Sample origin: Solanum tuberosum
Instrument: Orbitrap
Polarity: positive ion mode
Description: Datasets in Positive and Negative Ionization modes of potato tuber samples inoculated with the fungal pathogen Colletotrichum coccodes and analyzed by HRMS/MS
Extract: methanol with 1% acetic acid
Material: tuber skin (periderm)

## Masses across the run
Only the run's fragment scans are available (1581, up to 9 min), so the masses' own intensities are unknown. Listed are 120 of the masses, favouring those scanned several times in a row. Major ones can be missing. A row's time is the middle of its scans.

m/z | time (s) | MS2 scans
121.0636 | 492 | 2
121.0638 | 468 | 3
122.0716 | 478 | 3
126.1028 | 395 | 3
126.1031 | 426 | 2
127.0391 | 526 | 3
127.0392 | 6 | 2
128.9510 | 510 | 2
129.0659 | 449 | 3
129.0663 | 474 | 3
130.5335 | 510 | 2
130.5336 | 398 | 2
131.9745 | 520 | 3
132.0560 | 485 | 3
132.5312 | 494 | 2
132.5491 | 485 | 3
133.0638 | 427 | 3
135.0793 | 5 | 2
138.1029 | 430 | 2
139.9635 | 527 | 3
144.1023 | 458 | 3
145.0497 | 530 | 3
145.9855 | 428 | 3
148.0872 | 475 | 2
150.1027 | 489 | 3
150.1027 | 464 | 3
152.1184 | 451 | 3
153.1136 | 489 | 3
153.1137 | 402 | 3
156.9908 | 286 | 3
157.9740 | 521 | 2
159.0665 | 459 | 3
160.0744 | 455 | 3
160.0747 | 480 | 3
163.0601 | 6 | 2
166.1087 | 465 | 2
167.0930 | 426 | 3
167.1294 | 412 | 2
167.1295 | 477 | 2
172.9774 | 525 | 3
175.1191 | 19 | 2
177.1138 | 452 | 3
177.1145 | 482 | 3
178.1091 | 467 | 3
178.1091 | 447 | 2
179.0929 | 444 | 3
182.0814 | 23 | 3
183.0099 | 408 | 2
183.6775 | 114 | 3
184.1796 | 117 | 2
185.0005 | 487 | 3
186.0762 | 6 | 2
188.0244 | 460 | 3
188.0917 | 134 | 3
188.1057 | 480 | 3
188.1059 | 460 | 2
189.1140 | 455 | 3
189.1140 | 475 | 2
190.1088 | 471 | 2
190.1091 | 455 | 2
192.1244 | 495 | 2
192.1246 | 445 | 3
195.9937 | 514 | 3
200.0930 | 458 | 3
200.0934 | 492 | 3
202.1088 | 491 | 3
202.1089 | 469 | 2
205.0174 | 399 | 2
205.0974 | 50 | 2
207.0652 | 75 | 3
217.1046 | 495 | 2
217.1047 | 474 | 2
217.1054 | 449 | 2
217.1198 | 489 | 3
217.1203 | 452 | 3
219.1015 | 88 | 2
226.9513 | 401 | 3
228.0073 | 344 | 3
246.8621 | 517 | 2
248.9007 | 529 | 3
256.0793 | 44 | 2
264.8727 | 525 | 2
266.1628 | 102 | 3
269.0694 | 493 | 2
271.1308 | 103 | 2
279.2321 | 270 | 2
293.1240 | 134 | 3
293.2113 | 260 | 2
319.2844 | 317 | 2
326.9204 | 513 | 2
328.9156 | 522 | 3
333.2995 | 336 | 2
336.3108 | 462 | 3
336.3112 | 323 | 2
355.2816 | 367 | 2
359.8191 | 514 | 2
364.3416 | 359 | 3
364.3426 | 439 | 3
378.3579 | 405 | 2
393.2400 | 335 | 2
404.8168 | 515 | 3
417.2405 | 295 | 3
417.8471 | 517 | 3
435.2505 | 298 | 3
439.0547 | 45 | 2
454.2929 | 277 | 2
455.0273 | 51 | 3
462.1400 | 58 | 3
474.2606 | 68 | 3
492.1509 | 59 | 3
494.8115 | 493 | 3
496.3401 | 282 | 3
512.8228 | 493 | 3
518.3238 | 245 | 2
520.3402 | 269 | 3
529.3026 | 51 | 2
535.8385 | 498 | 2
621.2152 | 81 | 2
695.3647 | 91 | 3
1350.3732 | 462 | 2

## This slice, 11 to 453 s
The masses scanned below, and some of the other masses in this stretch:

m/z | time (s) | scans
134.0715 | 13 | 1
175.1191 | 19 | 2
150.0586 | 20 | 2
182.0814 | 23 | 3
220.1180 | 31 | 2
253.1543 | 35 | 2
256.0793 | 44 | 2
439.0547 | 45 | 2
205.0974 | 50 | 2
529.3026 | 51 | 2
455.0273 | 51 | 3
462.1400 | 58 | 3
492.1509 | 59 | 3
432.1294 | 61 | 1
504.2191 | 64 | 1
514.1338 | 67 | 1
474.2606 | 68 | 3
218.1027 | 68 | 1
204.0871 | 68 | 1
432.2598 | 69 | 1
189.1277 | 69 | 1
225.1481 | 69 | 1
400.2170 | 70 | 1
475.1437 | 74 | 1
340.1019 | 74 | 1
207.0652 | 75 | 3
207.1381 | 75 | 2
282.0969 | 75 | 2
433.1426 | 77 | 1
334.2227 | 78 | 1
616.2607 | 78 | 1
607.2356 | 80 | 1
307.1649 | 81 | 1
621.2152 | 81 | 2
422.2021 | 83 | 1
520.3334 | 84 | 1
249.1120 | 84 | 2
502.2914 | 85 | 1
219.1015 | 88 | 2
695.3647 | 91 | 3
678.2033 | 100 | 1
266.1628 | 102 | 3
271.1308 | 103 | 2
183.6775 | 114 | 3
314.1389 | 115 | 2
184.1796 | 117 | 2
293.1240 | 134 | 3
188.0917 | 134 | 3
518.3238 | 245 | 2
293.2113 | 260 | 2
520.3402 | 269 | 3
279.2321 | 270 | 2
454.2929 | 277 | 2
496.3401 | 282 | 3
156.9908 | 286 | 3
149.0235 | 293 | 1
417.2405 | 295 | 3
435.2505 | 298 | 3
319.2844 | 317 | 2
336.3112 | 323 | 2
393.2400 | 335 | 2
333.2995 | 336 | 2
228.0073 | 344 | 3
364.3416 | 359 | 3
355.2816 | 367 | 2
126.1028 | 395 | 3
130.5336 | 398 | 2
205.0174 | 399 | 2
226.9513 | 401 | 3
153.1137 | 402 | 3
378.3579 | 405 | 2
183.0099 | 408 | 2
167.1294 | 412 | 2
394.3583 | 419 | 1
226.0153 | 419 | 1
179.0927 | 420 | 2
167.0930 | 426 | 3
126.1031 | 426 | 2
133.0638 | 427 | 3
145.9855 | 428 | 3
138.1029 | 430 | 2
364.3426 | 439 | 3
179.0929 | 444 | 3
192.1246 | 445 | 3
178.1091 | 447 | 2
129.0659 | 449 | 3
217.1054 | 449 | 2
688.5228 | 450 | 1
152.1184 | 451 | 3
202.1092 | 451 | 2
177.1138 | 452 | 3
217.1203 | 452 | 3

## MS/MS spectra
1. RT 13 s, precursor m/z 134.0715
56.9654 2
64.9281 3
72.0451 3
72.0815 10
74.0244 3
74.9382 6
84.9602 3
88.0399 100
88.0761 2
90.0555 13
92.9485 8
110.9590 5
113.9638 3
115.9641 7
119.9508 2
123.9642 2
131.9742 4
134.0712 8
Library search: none. No formula scored well.

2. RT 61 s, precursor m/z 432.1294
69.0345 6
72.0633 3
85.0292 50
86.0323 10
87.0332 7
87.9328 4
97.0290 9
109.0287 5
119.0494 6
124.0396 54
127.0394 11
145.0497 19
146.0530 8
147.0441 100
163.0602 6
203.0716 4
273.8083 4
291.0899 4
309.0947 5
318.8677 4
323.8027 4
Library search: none. No formula scored well. By mass alone: 127.0394 C6H7O3+, 124.0396 C6H6NO2+, 97.0290 C5H5O2+, 85.0292 C4H5O2+.

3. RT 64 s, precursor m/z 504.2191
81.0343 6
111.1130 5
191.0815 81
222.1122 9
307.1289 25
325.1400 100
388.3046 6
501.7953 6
Tentative composition C21H34N3O11+. Another ion of the same compound would help confirm this.

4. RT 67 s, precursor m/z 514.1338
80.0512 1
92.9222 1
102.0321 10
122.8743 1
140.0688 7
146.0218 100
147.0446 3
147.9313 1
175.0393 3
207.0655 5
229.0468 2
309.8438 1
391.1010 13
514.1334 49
Ion C23H25NNaO11+, likely [M+Na]+ of C23H25NO11; structure open. Another ion of the same compound would help confirm this.

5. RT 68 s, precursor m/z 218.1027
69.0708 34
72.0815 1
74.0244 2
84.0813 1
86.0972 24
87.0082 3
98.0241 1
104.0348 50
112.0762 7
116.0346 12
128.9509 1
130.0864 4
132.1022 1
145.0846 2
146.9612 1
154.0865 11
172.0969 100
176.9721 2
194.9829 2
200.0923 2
Assigned ions: 172.0969 C8H14NO3+, 104.0348 C3H6NO3+. Ion C9H16NO5+, likely [M+H]+ of C9H15NO5; structure open.
Possible structures for C9H15NO5 [M+H]+ (probability): 2-[(2-carboxyacetyl)amino]-3-methylpentanoic acid, CCC(C)C(NC(=O)CC(=O)O)C(=O)O (in silico) (0.19); other (0.81)

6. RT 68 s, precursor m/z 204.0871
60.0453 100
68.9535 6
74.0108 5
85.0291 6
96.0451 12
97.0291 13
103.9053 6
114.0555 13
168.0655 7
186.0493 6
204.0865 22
Ion formula C8H14NO5+; adduct and structure open.
Possible structures for C8H15NO6 [M+H-H2O]+ (probability): N-Acetyl-glucopyranosylamine, CC(=O)NC1OC(CO)C(O)C(O)C1O (0.13); other (0.87)

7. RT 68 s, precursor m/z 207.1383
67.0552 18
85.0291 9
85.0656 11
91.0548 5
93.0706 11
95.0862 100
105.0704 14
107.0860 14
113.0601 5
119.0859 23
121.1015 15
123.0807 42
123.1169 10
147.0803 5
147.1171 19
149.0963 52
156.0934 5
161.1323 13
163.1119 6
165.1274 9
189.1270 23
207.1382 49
Ion formula C13H19O2+; adduct and structure open.

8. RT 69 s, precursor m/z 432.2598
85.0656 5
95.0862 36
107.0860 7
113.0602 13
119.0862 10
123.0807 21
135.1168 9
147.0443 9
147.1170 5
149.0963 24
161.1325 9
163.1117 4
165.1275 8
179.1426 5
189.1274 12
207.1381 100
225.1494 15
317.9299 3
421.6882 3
Ion C21H38NO8+, likely [M+NH4]+ of C21H34O8; structure open.

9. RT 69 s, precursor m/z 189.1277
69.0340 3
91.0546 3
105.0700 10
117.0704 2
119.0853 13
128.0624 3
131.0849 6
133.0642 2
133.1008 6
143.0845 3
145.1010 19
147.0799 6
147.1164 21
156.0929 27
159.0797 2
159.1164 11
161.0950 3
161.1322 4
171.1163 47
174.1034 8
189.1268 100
Ion formula C13H17O+; adduct and structure open. A better scan would help confirm this.

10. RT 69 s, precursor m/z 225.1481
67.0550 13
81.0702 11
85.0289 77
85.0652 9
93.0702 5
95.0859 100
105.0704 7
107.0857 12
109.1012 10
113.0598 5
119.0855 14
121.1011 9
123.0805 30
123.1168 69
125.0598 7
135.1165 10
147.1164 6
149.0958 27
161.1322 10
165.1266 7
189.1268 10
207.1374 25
Assigned product ions: 95.0859 C7H11+, 85.0289 C4H5O2+. Ion formula C13H21O3+; adduct and structure open.

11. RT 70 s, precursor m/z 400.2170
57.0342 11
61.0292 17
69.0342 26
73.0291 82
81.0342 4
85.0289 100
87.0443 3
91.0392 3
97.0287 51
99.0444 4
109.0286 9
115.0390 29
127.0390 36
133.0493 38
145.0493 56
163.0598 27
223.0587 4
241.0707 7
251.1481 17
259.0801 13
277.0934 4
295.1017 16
Assigned ions: 85.0289 C4H5O2+, 73.0291 C3H5O2+. Ion C16H34NO10+, likely [M+NH4]+ of C16H30O10; structure open.
Possible structures for C16H30O10 [M+NH4]+ (probability): CC(C)CCOC1OC(COC2OCC(O)C(O)C2O)C(O)C(O)C1O (0.10); CCCCCOC1OC(COC2OCC(O)C(O)C2O)C(O)C(O)C1O (in silico) (0.08); other (0.82)

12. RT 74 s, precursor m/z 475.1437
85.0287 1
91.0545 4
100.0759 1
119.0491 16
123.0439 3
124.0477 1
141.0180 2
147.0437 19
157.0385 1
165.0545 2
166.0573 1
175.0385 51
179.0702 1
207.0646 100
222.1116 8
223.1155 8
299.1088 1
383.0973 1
Ion formula C20H27O13+; adduct and structure open.

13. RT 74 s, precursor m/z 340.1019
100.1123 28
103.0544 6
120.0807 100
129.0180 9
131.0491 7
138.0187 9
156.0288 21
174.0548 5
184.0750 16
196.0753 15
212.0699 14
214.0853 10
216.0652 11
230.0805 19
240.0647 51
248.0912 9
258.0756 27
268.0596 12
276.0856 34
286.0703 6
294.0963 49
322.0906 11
Ion C15H18NO8+, likely [M+H]+ of C15H17NO8; structure open.
Possible structures for C15H17NO8 [M+H]+ (probability): O=C(O)CC(O)(CC(=O)O)C(=O)NC(Cc1ccccc1)C(=O)O (0.18); O=C(O)CC(O)(CC(=O)NC(Cc1ccccc1)C(=O)O)C(=O)O (0.16); other (0.66)

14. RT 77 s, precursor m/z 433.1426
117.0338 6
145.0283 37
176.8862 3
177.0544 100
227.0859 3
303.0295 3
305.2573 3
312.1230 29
Ion C21H25N2O6S+, likely [M+H]+ of C21H24N2O6S; structure open.
Possible structures for C21H24N2O6S [M+H]+ (probability): COc1cc(C=CC(=O)NCC(SCC(N)C(=O)O)c2ccc(O)cc2)ccc1O (in silico) (0.12); other (0.88)

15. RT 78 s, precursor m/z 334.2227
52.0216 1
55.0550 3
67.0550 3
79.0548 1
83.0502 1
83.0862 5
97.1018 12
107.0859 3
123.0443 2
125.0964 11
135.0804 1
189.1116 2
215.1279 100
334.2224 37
Fragments: 215.1279 C11H19O4+, 125.0964 C8H13O+, 97.1018 C7H13+, 83.0862 C6H11+. Formula only (level 4): ion C16H32NO6+; adduct uncertain.

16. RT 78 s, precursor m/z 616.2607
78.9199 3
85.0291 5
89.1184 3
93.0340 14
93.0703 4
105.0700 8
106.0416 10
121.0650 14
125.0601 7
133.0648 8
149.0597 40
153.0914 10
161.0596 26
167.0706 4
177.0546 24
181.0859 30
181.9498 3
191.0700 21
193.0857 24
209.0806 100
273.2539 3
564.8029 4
[M+NH4]+ of C28H38O14; a weak lead is COc1cc(C=CCO)cc(OC)c1OC(CO)C(O)c1cc(OC)c(OC2OC(CO)C(O)C(O)C2O)c(OC)c1 or something close to it. Likely class: Lignan glycosides.
Possible structures for C28H38O14 [M+NH4]+ (probability): COc1cc(C=CCO)cc(OC)c1OC(CO)C(O)c1cc(OC)c(OC2OC(CO)C(O)C(O)C2O)c(OC)c1 (0.11); COc1cc(C(O)C(COC2OC(CO)C(O)C(O)C2O)Oc2c(OC)cc(C=CCO)cc2OC)cc(OC)c1O (0.09); COc1cc(C(O)C(CO)Oc2c(OC)cc(C=CCOC3OC(CO)C(O)C(O)C3O)cc2OC)cc(OC)c1O (0.04); COc1cc(C(O)C(COC2C(O)OC(CO)C(O)C2O)Oc2c(OC)cc(C=CCO)cc2OC)cc(OC)c1O (0.03); other (0.73)

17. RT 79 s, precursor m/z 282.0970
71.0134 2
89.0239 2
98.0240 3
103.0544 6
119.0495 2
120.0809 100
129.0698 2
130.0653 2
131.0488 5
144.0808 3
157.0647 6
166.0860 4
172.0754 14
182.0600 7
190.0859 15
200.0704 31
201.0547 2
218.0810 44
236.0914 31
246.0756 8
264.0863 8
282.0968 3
Assigned ions: 236.0914 C12H14NO4+, 218.0810 C12H12NO3+, 200.0704 C12H10NO2+, 190.0859 C11H12NO2+, 172.0754 C11H10NO+, 120.0809 C8H10N+. Ion C13H16NO6+, likely [M+H]+ of C13H15NO6; structure open.
Possible structures for C13H15NO6 [M+H]+ (probability): O=C(O)CC(O)C(=O)NC(Cc1ccccc1)C(=O)O (in silico) (0.15); O=C(CC(O)C(=O)O)NC(Cc1ccccc1)C(=O)O (in silico) (0.07); other (0.78)

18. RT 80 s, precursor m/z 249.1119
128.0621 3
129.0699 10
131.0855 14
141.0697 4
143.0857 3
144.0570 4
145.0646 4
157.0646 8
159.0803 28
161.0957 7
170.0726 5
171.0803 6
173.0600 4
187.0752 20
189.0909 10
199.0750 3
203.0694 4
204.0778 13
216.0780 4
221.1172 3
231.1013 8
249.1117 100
Ion formula C14H17O4+; adduct and structure open.

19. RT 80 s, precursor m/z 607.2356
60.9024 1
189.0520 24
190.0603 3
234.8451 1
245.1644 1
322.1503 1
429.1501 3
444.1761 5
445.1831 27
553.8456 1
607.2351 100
Fragments: 445.1831 C22H30NaO8+, 189.0520 C9H10NaO3+. Ion C28H40NaO13+, likely [M+Na]+ of C28H40O13; structure open.
Possible structures for C28H40O13 [M+Na]+ (probability): COc1cc(CC(CO)C(CO)Cc2cc(OC)c(OC3OC(CO)C(O)C(O)C3O)c(OC)c2)cc(OC)c1O (0.45); COCC(Cc1cc(OC)c(O)c(OC)c1)C(COC1OC(CO)C(O)C(O)C1O)Cc1cc(O)c(O)c(OC)c1 (0.04); COc1cc(CC(CO)C(COC2OC(CO)C(O)C(O)C2O)Cc2cc(OC)c(O)c(OC)c2)cc(OC)c1O (0.03); other (0.48)

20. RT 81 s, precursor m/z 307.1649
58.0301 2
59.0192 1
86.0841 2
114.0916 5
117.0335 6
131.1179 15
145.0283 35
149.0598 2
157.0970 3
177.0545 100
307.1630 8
Neutral formula C16H22N2O4 ([M+H]+); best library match N-(4-acetamidobutyl)-3-(4-hydroxy-3-methoxyphenyl)prop-2-enamide, SMILES C(=CC(=O)NCCCCNC(C)=O)c1ccc(O)c(OC)c1.

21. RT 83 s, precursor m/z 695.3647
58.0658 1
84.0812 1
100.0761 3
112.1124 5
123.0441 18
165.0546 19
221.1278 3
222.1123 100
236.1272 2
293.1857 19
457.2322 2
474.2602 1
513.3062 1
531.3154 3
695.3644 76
Peaks explained: 293.1857 C16H25N2O3+, 222.1123 C12H16NO3+. Ion formula C37H51N4O9+; adduct and structure open.

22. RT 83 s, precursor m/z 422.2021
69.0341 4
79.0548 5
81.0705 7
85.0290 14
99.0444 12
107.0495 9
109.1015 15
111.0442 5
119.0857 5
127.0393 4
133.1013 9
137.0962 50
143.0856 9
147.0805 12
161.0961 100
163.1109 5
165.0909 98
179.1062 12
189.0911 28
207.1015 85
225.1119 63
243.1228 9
Fragment formulas: 225.1119 C12H17O4+, 207.1015 C12H15O3+, 189.0911 C12H13O2+, 165.0909 C10H13O2+, 161.0961 C11H13O+, 137.0962 C9H13O+. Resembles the [M+NH4]+ spectrum of a known compound (CC1=C(COC2OC(CO)C(O)C(O)C2O)C(C(CO)C(=O)O)CC1, m/z 380.1915); the precursor differs by +C2H2O. So [M+NH4]+ of C18H28O10. The link is tentative.

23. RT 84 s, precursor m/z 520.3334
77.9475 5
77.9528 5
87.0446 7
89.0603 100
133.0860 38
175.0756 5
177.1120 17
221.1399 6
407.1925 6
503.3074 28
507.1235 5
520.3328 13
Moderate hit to undecaethylene glycol, C(COCCOCCOCCOCCOCCOCCOCCOCCOCCO)OCCO; C22H46O12 as [M+NH4]+. The formula is firmer than the structure.

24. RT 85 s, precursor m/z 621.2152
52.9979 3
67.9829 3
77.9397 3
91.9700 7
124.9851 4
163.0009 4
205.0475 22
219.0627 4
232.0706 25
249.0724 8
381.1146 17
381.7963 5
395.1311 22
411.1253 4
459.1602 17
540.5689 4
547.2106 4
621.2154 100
Comes out with scan 16, and the two masses fit one molecule, C28H38O14, as [M+NH4]+ there and [M+Na]+ here. The ion is then C28H38NaO14+.

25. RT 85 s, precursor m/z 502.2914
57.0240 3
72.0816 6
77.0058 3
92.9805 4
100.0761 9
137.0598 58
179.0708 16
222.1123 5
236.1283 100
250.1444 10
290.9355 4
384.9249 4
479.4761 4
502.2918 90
Ion C27H40N3O6+, likely [M+H]+ of C27H39N3O6; structure open.
Possible structures for C27H39N3O6 [M+H]+ (probability): COc1cc(CCC(=O)NCCCCNCCCNC(=O)CCc2ccc(O)c(OC)c2)ccc1O (in silico) (0.16); COc1ccc(CCC(=O)NCCCCNCCCNC(=O)CCc2ccc(OC)c(O)c2)cc1O (in silico) (0.03); other (0.81)

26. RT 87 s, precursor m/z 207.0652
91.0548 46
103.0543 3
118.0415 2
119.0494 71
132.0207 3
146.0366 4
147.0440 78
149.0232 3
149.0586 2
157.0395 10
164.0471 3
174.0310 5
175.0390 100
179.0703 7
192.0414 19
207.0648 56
Assigned ions: 175.0390 C10H7O3+, 147.0440 C9H7O2+, 119.0494 C8H7O+. Ion formula C11H11O4+; adduct and structure open. Likely class: Cinnamic acids and derivatives.

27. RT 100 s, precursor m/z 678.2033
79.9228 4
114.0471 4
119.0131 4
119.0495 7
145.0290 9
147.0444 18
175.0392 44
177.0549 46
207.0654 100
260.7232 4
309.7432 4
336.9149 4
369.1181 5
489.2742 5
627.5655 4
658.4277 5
Tentative composition C31H36NO16+.

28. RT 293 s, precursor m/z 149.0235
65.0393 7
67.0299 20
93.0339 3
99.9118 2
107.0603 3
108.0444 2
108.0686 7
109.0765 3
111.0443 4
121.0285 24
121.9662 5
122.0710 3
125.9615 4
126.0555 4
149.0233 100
Peaks explained: 121.0285 C7H5O2+, 93.0339 C6H5O+, 65.0393 C5H5+. Ion formula C8H5O3+; adduct and structure open.

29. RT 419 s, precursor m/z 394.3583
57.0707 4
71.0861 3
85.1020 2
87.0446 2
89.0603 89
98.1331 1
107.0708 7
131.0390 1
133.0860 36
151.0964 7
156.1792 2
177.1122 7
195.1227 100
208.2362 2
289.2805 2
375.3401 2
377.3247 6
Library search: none. No formula scored well. By mass alone: 107.0708 C4H11O3+, 89.0603 C4H9O2+. Possible markers: 89.0603 (polyethylene glycol unit).

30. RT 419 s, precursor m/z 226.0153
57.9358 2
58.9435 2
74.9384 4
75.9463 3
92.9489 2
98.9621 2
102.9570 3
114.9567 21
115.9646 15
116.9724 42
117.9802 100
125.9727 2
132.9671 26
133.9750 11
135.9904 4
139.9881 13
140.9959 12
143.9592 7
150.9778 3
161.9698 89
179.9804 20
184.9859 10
Likely inorganic or metal-containing ion.

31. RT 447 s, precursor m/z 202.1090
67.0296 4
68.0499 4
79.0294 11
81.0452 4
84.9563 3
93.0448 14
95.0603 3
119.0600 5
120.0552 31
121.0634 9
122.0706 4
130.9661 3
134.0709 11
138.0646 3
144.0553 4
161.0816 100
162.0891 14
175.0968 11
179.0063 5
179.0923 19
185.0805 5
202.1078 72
Ion formula C10H12N5+; adduct and structure open. A better scan would help confirm this.

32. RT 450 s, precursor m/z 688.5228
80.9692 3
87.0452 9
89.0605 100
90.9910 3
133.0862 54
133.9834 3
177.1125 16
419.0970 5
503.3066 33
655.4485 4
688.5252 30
Fragments: 503.3066 C22H47O12+, 177.1125 C8H17O4+, 133.0862 C6H13O3+, 89.0605 C4H9O2+, 87.0452 C4H7O2+. Ion C34H74NO12+, likely [M+NH4]+ of C34H70O12; structure open.
Possible structures for C34H70O12 [M+NH4]+ (probability): CCCCCCCCCCCCOCCOCCOCCOCCOCCOCCOCCOCCOCCOCCOCCO (0.19); CCCCCCCCCCC(C)OCCOCCOCCOCCOCCOCCOCCOCCOCCOCCOCCO (in silico) (0.04); other (0.77)

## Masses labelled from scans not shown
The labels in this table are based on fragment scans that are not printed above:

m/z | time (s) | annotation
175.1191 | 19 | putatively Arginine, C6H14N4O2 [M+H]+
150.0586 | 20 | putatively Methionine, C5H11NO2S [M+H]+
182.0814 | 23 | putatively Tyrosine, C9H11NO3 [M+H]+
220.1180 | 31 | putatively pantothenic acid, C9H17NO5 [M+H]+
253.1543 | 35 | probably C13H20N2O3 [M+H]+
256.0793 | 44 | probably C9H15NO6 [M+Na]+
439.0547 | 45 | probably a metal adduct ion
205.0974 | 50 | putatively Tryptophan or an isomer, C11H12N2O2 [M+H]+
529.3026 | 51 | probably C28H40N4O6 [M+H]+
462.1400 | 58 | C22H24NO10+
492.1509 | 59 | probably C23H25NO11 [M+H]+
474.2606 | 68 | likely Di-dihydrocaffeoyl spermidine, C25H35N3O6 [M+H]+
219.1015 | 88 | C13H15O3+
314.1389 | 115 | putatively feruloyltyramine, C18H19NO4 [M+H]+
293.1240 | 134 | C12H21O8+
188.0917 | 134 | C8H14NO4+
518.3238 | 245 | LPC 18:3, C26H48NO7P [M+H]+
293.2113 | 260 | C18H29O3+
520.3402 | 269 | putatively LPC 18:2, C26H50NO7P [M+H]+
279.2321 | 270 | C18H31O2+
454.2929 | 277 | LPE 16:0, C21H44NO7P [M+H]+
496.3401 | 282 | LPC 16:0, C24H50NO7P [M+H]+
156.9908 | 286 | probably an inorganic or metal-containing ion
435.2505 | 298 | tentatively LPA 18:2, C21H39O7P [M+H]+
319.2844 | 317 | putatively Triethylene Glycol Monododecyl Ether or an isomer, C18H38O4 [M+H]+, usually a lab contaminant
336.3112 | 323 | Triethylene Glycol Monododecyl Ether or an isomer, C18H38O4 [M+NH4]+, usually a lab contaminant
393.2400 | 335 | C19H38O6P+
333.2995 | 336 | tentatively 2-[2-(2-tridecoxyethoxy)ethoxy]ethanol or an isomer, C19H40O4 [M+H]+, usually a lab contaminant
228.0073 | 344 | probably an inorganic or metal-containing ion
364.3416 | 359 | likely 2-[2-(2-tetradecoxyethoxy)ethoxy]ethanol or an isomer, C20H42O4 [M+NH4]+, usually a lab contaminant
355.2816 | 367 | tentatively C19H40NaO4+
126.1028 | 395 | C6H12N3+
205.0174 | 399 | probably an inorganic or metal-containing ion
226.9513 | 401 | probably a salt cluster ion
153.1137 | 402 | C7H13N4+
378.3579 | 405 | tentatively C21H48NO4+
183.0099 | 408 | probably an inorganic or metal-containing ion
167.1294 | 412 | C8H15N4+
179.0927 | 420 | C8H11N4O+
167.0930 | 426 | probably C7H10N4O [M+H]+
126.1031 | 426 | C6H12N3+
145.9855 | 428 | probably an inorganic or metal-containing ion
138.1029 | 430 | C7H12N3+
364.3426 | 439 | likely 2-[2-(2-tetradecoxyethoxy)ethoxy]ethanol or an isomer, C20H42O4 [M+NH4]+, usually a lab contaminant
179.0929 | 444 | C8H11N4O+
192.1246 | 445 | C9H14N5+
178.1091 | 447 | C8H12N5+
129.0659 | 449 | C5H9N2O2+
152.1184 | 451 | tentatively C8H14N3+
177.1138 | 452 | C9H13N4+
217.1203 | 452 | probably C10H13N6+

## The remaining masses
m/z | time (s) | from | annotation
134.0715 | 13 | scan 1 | unassigned
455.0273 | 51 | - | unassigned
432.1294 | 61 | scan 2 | unassigned
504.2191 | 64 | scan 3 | tentatively C21H34N3O11+
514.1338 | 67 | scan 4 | probably C23H25NO11 [M+Na]+
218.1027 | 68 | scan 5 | probably C9H15NO5 [M+H]+
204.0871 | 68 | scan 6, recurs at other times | C8H14NO5+ (perhaps background, or a peak's tail)
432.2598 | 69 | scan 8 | probably C21H34O8 [M+NH4]+
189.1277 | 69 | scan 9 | probably C13H17O+
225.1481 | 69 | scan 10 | C13H21O3+
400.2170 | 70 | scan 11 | probably C16H30O10 [M+NH4]+
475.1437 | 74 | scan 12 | probably C20H27O13+
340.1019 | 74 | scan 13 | probably C15H17NO8 [M+H]+
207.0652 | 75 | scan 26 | C11H11O4+
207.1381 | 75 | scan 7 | C13H19O2+
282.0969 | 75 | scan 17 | probably C13H15NO6 [M+H]+
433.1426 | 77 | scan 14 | probably C21H24N2O6S [M+H]+
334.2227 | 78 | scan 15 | C16H32NO6+
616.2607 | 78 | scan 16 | tentatively COc1cc(C=CCO)cc(OC)c1OC(CO)C(O)c1cc(OC)c(OC2OC(CO)C(O)C(O)C2O)c(OC)c1 or an isomer, C28H38O14 [M+NH4]+
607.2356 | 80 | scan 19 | probably C28H40O13 [M+Na]+
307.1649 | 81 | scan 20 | putatively N-(4-acetamidobutyl)-3-(4-hydroxy-3-methoxyphenyl)prop-2-enamide, C16H22N2O4 [M+H]+
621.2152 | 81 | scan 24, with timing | probably [M+Na]+ of the molecule that gives 616.2607 (C28H38O14)
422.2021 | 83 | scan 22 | probably C18H28O10 [M+NH4]+
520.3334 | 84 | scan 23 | tentatively undecaethylene glycol or an isomer, C22H46O12 [M+NH4]+, usually a lab contaminant
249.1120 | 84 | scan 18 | C14H17O4+
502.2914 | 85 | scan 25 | probably C27H39N3O6 [M+H]+
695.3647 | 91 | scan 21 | C37H51N4O9+
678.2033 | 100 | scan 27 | tentatively C31H36NO16+
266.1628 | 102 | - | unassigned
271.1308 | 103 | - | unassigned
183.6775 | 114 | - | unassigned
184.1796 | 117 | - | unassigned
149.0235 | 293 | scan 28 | probably C8H5O3+
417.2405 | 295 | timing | probably [M+H-H2O]+ of the molecule that gives 435.2505 (tentatively LPA 18:2)
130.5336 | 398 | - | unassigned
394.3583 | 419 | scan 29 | unassigned
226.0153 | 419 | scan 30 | probably an inorganic or metal-containing ion
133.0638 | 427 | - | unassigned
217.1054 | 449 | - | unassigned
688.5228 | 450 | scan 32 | probably C34H70O12 [M+NH4]+
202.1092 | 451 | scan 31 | probably C10H12N5+

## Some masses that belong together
- At 78 s, 2 masses probably come from one molecule, tentatively COc1cc(C=CCO)cc(OC)c1OC(CO)C(O)c1cc(OC)c(OC2OC(CO)C(O)C(O)C2O)c(OC)c1 or an isomer (C28H38O14): 616.2607 [M+NH4]+ and 621.2152 [M+Na]+.
- At 298 s, 2 masses probably come from one molecule, tentatively LPA 18:2 (C21H39O7P): 435.2505 [M+H]+ and 417.2405 [M+H-H2O]+.